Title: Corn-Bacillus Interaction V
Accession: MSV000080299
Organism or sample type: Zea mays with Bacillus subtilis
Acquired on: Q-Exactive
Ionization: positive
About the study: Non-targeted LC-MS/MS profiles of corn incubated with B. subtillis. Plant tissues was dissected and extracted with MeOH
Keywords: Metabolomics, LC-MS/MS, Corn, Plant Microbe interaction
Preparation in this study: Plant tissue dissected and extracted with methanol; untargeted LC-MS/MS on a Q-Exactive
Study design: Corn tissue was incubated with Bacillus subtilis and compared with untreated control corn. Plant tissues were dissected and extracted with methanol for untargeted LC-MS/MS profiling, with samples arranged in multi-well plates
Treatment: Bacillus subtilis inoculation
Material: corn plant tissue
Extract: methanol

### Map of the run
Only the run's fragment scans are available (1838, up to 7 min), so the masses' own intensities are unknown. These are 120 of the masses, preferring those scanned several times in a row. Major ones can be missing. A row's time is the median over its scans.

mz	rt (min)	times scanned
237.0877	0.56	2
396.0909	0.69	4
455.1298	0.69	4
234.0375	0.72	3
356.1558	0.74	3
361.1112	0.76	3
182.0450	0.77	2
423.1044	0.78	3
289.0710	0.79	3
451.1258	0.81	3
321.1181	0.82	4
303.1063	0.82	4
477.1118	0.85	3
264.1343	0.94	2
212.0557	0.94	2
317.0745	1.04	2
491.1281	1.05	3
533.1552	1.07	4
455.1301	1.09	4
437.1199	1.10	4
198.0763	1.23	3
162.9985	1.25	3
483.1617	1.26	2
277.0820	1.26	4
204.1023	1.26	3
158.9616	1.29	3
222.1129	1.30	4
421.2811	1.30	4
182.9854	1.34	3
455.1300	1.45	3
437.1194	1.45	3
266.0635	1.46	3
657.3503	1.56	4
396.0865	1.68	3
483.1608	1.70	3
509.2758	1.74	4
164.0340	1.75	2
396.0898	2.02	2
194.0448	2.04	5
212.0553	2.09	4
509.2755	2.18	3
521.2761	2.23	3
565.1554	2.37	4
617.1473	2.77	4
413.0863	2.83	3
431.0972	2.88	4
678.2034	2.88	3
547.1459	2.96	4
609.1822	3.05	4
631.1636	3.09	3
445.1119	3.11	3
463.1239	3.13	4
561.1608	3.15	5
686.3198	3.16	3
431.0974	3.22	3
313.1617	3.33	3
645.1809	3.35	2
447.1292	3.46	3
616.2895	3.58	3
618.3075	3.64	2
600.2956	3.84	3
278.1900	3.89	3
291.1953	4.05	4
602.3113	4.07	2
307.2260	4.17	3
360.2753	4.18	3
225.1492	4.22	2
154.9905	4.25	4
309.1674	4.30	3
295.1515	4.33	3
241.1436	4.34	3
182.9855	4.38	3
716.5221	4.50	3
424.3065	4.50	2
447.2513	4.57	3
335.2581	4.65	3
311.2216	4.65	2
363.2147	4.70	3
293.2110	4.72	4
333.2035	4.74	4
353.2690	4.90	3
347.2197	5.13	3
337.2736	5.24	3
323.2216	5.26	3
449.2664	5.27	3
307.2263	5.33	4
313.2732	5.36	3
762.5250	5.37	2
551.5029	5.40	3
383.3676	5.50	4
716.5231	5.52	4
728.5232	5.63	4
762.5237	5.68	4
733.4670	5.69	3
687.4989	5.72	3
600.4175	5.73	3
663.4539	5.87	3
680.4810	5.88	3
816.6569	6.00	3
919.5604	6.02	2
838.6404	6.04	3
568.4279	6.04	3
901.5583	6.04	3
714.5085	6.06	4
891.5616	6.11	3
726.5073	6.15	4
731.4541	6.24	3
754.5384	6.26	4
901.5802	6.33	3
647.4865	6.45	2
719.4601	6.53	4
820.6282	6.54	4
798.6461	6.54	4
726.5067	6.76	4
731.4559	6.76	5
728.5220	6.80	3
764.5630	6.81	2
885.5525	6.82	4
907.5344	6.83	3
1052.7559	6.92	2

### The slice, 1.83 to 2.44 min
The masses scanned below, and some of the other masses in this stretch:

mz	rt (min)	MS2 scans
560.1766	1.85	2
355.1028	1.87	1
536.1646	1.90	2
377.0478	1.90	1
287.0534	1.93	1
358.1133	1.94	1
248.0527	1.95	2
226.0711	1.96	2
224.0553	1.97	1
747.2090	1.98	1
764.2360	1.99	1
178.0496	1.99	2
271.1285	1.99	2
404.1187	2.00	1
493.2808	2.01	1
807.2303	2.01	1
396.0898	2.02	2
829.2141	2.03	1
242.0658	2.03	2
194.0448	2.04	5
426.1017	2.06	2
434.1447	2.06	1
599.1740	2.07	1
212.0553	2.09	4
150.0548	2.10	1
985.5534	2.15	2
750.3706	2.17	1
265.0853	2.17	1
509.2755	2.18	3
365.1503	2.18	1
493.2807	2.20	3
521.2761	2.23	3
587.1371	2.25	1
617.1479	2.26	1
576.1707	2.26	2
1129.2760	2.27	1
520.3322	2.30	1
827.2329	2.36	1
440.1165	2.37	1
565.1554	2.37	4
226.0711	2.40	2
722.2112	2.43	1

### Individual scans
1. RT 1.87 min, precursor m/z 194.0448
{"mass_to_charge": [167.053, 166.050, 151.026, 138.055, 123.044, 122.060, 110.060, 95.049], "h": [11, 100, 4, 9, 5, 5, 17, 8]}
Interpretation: The ion is C9H8NO4+. Possibly formed in the source.
Assigned peaks:
- 166.050: C8H8NO3+ (CO lost)
- 138.055: C7H8NO2+ (C2O2 lost)
- 123.044: C7H7O2+ (C2HNO2 lost)
- 122.060: C7H8NO+ (C2O3 lost)
- 110.060: C6H8NO+ (C3O3 lost)
- 95.049: C6H7O+ (C3HNO3 lost)

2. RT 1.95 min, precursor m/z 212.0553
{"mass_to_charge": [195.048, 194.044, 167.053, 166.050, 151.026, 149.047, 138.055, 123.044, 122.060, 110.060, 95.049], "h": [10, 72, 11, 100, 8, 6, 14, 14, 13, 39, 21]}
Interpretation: The ion is C9H10NO5+. Likely class: Benzoxazines.
Assigned peaks:
- 194.044: C9H8NO4+ (H2O lost)
- 166.050: C8H8NO3+ (CH2O2 lost)
- 138.055: C7H8NO2+ (C2H2O3 lost)
- 123.044: C7H7O2+ (C2H3NO3 lost)
- 122.060: C7H8NO+ (C2H2O4 lost)
- 110.060: C6H8NO+ (C3H2O4 lost)
- 95.049: C6H7O+ (C3H3NO4 lost)

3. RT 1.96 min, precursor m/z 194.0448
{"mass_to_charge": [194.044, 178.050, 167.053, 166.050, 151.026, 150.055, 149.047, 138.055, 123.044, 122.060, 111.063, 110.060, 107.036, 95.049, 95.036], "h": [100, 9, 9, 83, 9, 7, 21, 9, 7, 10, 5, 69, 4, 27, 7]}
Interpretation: The ion is C9H8NO4+.
Assigned peaks:
- 194.044: precursor
- 166.050: C8H8NO3+ (CO lost)
- 151.026: C7H5NO3+•
- 150.055: C8H8NO2+ (CO2 lost)
- 149.047: C8H7NO2+•
- 138.055: C7H8NO2+ (C2O2 lost)
- 123.044: C7H7O2+ (C2HNO2 lost)
- 122.060: C7H8NO+ (C2O3 lost)
- 110.060: C6H8NO+ (C3O3 lost)
- 95.049: C6H7O+ (C3HNO3 lost)

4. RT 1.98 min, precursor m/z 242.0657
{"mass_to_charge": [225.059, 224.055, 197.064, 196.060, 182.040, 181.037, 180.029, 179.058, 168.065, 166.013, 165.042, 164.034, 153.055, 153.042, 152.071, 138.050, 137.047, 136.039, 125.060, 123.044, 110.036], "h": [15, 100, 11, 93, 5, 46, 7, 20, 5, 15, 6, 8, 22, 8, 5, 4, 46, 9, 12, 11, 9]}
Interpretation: The ion is C10H12NO6+.
Assigned peaks:
- 224.055: C10H10NO5+ (H2O lost)
- 196.060: C9H10NO4+ (CH2O2 lost)
- 181.037: C8H7NO4+•
- 180.029: C8H6NO4+ (C2H6O2 lost)
- 179.058: C9H9NO3+•
- 168.065: C8H10NO3+ (C2H2O3 lost)
- 166.013: C7H4NO4+ (C3H8O2 lost)
- 164.034: C8H6NO3+ (C2H6O3 lost)
- 153.055: C8H9O3+ (C2H3NO3 lost)
- 152.071: C8H10NO2+ (C2H2O4 lost)
- 137.047: C7H7NO2+•
- 136.039: C7H6NO2+ (C3H6O4 lost)
- 125.060: C7H9O2+ (C3H3NO4 lost)
- 123.044: C7H7O2+ (C3H5NO4 lost)

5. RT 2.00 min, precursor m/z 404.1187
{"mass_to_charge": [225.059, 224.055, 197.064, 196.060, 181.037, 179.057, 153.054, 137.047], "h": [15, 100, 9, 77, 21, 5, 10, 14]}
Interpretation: Tentatively COc1ccc2c(c1OC)OC(OC1OC(CO)C(O)C(O)C1O)C(=O)N2O or a related isomer (C16H21NO11, [M+H]+). Likely class: Organooxygen compounds.
Assigned peaks:
- 224.055: C10H10NO5+ (C6H12O6 lost)
- 196.060: C9H10NO4+
- 181.037: C8H7NO4+•
- 153.054: C8H9O3+
- 137.047: C7H7NO2+•

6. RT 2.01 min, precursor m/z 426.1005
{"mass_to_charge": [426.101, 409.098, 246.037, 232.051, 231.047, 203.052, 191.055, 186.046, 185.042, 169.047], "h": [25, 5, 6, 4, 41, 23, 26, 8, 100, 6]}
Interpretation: Appears at about the same time as scan 5, and the two masses fit one molecule, C16H21NO11, as [M+H]+ there and [M+Na]+ here. So this ion is probably C16H21NNaO11+.
Candidates for C16H21NO11 [M+Na]+, with the chance of each:
- COc1ccc2c(c1OC)OC(OC1OC(CO)C(O)C(O)C1O)C(=O)N2O 46%
- COc1ccc2c(c1)OC(O)(C1(O)C(O)OC(CO)C(O)C1O)C(=O)N2OC 5%
- COc1cc2c(cc1OC)N(O)C(=O)C(OC1OC(CO)C(O)C(O)C1O)O2 (in silico) 4%
- COc1c(CO)ccc2c1OC(OC1OC(CO)C(O)C(O)C1O)C(=O)N2O 4%
- none of these 41%
Assigned peaks:
- 426.101: precursor
- 246.037: C10H9NNaO5+ (C6H12O6 lost)
- 231.047: C7H12NaO7+ (C9H9NO4 lost)
- 203.052: C6H12NaO6+
- 191.055: C7H11O6+
- 185.042: C6H10NaO5+
- 169.047: C6H10NaO4+

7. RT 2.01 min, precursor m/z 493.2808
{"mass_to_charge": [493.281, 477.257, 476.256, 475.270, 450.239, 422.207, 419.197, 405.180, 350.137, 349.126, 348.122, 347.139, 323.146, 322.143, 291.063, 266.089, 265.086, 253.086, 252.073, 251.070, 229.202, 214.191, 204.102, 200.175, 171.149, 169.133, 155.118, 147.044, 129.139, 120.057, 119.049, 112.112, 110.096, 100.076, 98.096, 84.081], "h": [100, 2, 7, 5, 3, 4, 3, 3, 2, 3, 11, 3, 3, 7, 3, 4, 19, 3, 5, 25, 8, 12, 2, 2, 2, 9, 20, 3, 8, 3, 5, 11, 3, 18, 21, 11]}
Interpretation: C28H37N4O4+; most likely C28H36N4O4 as [M+H]+. No structure assigned.
Candidates for C28H36N4O4 [M+H]+, with the chance of each:
- O=C1C2c3cc(ccc3OC2c2ccc(O)cc2)C2CC(O)=NCCCN1CCCCNCCCN2 28%
- O=C1CC2NCCCNCCCCN(CCCN1)C(=O)C=Cc1ccc(O)c(c1)Oc1ccc2cc1 17%
- O=C1CC2NCCCCNCCCN(CCCN1)C(=O)C1c3cc2ccc3OC1c1ccc(O)cc1 5%
- O=C1CC2NCCCNCCCCN(CCCN1)C(=O)C1c3c(cccc32)OC1c1ccc(O)cc1 4%
- none of these 46%
Assigned peaks:
- 493.281: precursor
- 476.256: C28H34N3O4+ (NH3 lost)
- 475.270: C28H35N4O3+ (H2O lost)
- 450.239: C26H32N3O4+ (C2H5N lost)
- 422.207: C24H28N3O4+ (C4H9N lost)
- 419.197: C25H27N2O4+ (C3H10N2 lost)
- 405.180: C24H25N2O4+ (C4H12N2 lost)
- 348.122: C21H18NO4+ (C7H19N3 lost)
- 347.139: C21H19N2O3+ (C7H18N2O lost)
- 322.143: C20H20NO3+ (C8H17N3O lost)
- 291.063: C16H9N3O3+•
- 265.086: C17H13O3+
- 253.086: C16H13O3+
- 251.070: C16H11O3+
- 229.202: C11H25N4O+
- 214.191: C11H24N3O+
- 204.102: C12H14NO2+
- 200.175: C10H22N3O+
- 171.149: C9H19N2O+
- 169.133: C9H17N2O+
- 155.118: C8H15N2O+
- 147.044: C9H7O2+
- 129.139: C7H17N2+
- 120.057: C8H8O+•
- 119.049: C8H7O+
- 112.112: C7H14N+
- 110.096: C7H12N+
- 100.076: C5H10NO+
- 98.096: C6H12N+
- 84.081: C5H10N+

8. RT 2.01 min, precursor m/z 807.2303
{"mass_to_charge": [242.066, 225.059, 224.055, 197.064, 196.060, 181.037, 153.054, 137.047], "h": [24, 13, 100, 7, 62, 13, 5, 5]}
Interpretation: Appears at about the same time as scan 5, and the two masses fit one molecule, C16H21NO11, as [M+H]+ there and [2M+H]+ here. So this ion is probably C32H43N2O22+.
Assigned peaks:
- 242.066: C10H12NO6+
- 224.055: C10H10NO5+
- 196.060: C9H10NO4+
- 181.037: C8H7NO4+•
- 153.054: C8H9O3+

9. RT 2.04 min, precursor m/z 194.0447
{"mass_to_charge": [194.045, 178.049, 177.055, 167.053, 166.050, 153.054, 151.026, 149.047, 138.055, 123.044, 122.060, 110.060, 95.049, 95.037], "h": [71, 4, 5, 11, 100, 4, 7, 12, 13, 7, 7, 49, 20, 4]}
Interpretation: The ion is C9H8NO4+.
Assigned peaks:
- 194.045: precursor
- 166.050: C8H8NO3+ (CO lost)
- 149.047: C8H7NO2+•
- 138.055: C7H8NO2+ (C2O2 lost)
- 123.044: C7H7O2+ (C2HNO2 lost)
- 122.060: C7H8NO+ (C2O3 lost)
- 110.060: C6H8NO+ (C3O3 lost)
- 95.049: C6H7O+ (C3HNO3 lost)

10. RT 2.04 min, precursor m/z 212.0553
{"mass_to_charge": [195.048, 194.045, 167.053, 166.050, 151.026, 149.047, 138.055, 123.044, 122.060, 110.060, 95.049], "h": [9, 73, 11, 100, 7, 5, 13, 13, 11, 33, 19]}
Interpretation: The ion is C9H10NO5+. Likely class: Benzoxazines.
Assigned peaks:
- 194.045: C9H8NO4+ (H2O lost)
- 166.050: C8H8NO3+ (CH2O2 lost)
- 138.055: C7H8NO2+ (C2H2O3 lost)
- 123.044: C7H7O2+ (C2H3NO3 lost)
- 122.060: C7H8NO+ (C2H2O4 lost)
- 110.060: C6H8NO+ (C3H2O4 lost)
- 95.049: C6H7O+ (C3H3NO4 lost)

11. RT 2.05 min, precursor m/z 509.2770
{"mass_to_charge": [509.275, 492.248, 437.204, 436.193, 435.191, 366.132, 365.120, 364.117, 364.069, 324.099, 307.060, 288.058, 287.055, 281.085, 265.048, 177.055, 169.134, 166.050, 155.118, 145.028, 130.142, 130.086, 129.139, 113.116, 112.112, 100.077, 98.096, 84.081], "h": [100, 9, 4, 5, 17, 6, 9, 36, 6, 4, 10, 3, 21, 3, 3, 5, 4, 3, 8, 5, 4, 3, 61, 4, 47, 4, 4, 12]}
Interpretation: C28H37N4O5+; most likely C28H36N4O5 as [M+H]+. No structure assigned.
Assigned peaks:
- 509.275: precursor
- 492.248: C28H34N3O5+ (NH3 lost)
- 435.191: C25H27N2O5+ (C3H10N2 lost)
- 366.132: C19H18N4O4+•
- 364.117: C21H18NO5+ (C7H19N3 lost)
- 324.099: C17H14N3O4+ (C11H23NO lost)
- 307.060: C18H11O5+
- 287.055: C13H9N3O5+•
- 177.055: C10H9O3+
- 169.134: C9H17N2O+
- 166.050: C8H8NO3+
- 155.118: C8H15N2O+
- 145.028: C9H5O2+
- 130.086: C6H12NO2+
- 129.139: C7H17N2+
- 112.112: C7H14N+
- 100.077: C5H10NO+
- 98.096: C6H12N+
- 84.081: C5H10N+

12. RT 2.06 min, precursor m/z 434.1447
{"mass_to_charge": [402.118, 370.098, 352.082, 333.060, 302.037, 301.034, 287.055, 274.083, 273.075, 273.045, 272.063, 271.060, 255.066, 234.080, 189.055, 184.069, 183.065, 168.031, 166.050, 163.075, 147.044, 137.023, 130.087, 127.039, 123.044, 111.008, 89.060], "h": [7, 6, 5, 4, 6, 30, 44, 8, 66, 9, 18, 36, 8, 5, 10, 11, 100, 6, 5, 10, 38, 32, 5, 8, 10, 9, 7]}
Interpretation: By mass alone: 127.039 C6H7O3+, 123.044 C7H7O2+, 111.008 C5H3O3+, 89.060 C4H9O2+.

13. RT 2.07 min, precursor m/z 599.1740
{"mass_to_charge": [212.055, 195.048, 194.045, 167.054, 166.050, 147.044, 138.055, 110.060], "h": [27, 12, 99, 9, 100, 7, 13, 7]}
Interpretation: By mass alone: 138.055 C7H8NO2+, 110.060 C6H8NO+.

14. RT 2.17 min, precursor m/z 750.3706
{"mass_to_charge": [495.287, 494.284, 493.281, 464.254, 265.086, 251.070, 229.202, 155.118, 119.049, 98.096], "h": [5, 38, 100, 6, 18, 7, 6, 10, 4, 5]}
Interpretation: By mass alone: 155.118 C8H15N2O+, 98.096 C6H12N+.

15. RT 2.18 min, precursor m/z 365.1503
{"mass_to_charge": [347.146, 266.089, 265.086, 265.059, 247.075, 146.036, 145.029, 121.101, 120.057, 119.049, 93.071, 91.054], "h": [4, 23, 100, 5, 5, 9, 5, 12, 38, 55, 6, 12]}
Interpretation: By mass alone: 121.101 C9H13+, 91.054 C7H7+.

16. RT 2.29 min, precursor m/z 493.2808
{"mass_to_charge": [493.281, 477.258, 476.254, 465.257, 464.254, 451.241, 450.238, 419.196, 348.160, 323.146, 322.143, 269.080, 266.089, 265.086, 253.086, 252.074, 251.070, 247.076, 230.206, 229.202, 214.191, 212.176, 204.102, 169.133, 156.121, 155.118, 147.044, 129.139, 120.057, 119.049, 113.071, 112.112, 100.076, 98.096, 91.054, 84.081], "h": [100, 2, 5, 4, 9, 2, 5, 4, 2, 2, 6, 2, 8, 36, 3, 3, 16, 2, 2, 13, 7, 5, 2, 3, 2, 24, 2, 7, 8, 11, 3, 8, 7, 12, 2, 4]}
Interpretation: C28H37N4O4+; most likely C28H36N4O4 as [M+H]+. No structure assigned.
Candidates for C28H36N4O4 [M+H]+, with the chance of each:
- O=C1C2c3cc(ccc3OC2c2ccc(O)cc2)C2CC(O)=NCCCN1CCCCNCCCN2 27%
- O=C1CC2NCCCNCCCCN(CCCN1)C(=O)C=Cc1ccc(O)c(c1)Oc1ccc2cc1 15%
- O=C1CC2NCCCNCCCCN(CCCN1)C(=O)C1c3c(cccc32)OC1c1ccc(O)cc1 14%
- none of these 44%
Assigned peaks:
- 493.281: precursor
- 476.254: C28H34N3O4+ (NH3 lost)
- 464.254: C27H34N3O4+ (CH3N lost)
- 450.238: C26H32N3O4+ (C2H5N lost)
- 419.196: C25H27N2O4+ (C3H10N2 lost)
- 348.160: C22H22NO3+ (C6H15N3O lost)
- 322.143: C20H20NO3+ (C8H17N3O lost)
- 269.080: C16H13O4+
- 265.086: C17H13O3+
- 253.086: C16H13O3+
- 251.070: C16H11O3+
- 247.076: C17H11O2+
- 229.202: C11H25N4O+
- 214.191: C11H24N3O+
- 212.176: C11H22N3O+
- 204.102: C12H14NO2+
- 169.133: C9H17N2O+
- 155.118: C8H15N2O+
- 147.044: C9H7O2+
- 129.139: C7H17N2+
- 120.057: C8H8O+•
- 119.049: C8H7O+
- 113.071: C5H9N2O+
- 112.112: C7H14N+
- 100.076: C5H10NO+
- 98.096: C6H12N+
- 91.054: C7H7+
- 84.081: C5H10N+

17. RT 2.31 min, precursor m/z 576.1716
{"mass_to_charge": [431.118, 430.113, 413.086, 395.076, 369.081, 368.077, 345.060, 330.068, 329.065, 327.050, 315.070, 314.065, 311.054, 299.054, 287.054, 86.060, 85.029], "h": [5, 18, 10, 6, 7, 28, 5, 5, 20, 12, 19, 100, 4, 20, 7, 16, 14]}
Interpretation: Ion formula probably C27H30NO13+. This scan alone may not settle the call.
Assigned peaks:
- 430.113: C21H20NO9+ (C6H10O4 lost)
- 413.086: C21H17O9+ (C6H13NO4 lost)
- 395.076: C21H15O8+ (C6H15NO5 lost)
- 368.077: C19H14NO7+
- 345.060: C17H13O8+
- 329.065: C17H13O7+
- 327.050: C17H11O7+
- 314.065: C16H12NO6+
- 299.054: C16H11O6+
- 287.054: C15H11O6+
- 86.060: C4H8NO+
- 85.029: C4H5O2+

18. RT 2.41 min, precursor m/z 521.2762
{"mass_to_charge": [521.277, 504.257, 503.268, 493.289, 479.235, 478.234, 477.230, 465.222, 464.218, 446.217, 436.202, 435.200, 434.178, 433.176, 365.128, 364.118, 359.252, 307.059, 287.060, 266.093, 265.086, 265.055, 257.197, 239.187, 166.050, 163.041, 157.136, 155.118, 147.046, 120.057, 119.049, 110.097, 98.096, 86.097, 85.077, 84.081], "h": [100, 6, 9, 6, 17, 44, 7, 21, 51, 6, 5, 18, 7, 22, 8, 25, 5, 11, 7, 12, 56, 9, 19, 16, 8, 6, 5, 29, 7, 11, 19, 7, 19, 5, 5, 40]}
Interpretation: C29H37N4O5+; most likely C29H36N4O5 as [M+H]+. No structure assigned. This scan alone may not settle the call.
Assigned peaks:
- 521.277: precursor
- 478.234: C27H32N3O5+ (C2H5N lost)
- 464.218: C26H30N3O5+ (C3H7N lost)
- 433.176: C25H25N2O5+ (C4H12N2 lost)
- 364.118: C21H18NO5+ (C8H19N3 lost)
- 266.093: C15H12N3O2+
- 265.086: C17H13O3+
- 257.197: C12H25N4O2+
- 239.187: C12H23N4O+
- 166.050: C8H8NO3+
- 155.118: C8H15N2O+
- 120.057: C8H8O+•
- 119.049: C8H7O+
- 110.097: C7H12N+
- 98.096: C6H12N+
- 86.097: C5H12N+
- 85.077: C4H9N2+
- 84.081: C5H10N+

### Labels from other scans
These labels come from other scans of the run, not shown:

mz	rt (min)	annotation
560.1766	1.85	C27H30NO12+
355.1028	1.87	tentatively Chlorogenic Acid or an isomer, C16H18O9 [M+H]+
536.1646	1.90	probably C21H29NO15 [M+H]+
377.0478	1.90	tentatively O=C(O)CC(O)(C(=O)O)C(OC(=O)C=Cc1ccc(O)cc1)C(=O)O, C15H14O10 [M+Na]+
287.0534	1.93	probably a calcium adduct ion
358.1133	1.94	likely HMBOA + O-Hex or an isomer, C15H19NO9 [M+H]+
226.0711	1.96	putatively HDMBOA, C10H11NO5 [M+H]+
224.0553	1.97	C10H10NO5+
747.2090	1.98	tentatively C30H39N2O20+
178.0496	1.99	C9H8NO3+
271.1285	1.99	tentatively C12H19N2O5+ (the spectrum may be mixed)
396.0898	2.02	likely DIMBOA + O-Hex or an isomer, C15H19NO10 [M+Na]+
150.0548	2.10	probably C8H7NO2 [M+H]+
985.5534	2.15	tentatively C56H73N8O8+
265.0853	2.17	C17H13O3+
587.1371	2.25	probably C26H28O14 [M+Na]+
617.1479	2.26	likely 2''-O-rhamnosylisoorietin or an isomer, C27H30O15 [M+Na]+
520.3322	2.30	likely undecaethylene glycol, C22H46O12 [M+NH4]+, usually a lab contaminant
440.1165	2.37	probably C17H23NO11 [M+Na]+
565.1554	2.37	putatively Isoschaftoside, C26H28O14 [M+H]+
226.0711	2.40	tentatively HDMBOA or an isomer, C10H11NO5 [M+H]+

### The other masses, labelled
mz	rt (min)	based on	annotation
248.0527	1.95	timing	probably [M+Na]+ of the molecule that gives 226.0711 (putatively HDMBOA)
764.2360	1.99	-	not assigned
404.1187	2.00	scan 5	tentatively COc1ccc2c(c1OC)OC(OC1OC(CO)C(O)C(O)C1O)C(=O)N2O or an isomer, C16H21NO11 [M+H]+
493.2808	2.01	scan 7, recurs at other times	probably C28H36N4O4 [M+H]+ (perhaps background, or a peak's tail)
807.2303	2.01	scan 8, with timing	probably [2M+H]+ of the molecule that gives 404.1187 (C16H21NO11)
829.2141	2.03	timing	probably [2M+Na]+ of the molecule that gives 404.1187 (C16H21NO11)
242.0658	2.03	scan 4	C10H12NO6+
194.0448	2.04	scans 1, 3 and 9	C9H8NO4+
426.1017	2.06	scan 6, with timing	probably [M+Na]+ of the molecule that gives 404.1187 (C16H21NO11)
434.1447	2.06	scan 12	not assigned
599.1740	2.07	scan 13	not assigned
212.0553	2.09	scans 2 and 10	C9H10NO5+
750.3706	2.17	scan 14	not assigned
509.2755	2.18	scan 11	probably C28H36N4O5 [M+H]+
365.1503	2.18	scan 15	not assigned
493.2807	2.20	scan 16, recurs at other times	probably C28H36N4O4 [M+H]+ (perhaps background, or a peak's tail)
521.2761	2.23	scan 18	probably C29H36N4O5 [M+H]+
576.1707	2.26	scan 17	tentatively C27H30NO13+
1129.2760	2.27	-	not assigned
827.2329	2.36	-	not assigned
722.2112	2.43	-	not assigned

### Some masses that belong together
- At 1.96 min, 2 masses probably come from one molecule, putatively HDMBOA (C10H11NO5): 226.0711 [M+H]+ and 248.0527 [M+Na]+.
- At 2.00 min, 4 masses probably come from one molecule, tentatively COc1ccc2c(c1OC)OC(OC1OC(CO)C(O)C(O)C1O)C(=O)N2O or an isomer (C16H21NO11): 404.1187 [M+H]+, 426.1017 [M+Na]+, 807.2303 [2M+H]+ and 829.2141 [2M+Na]+.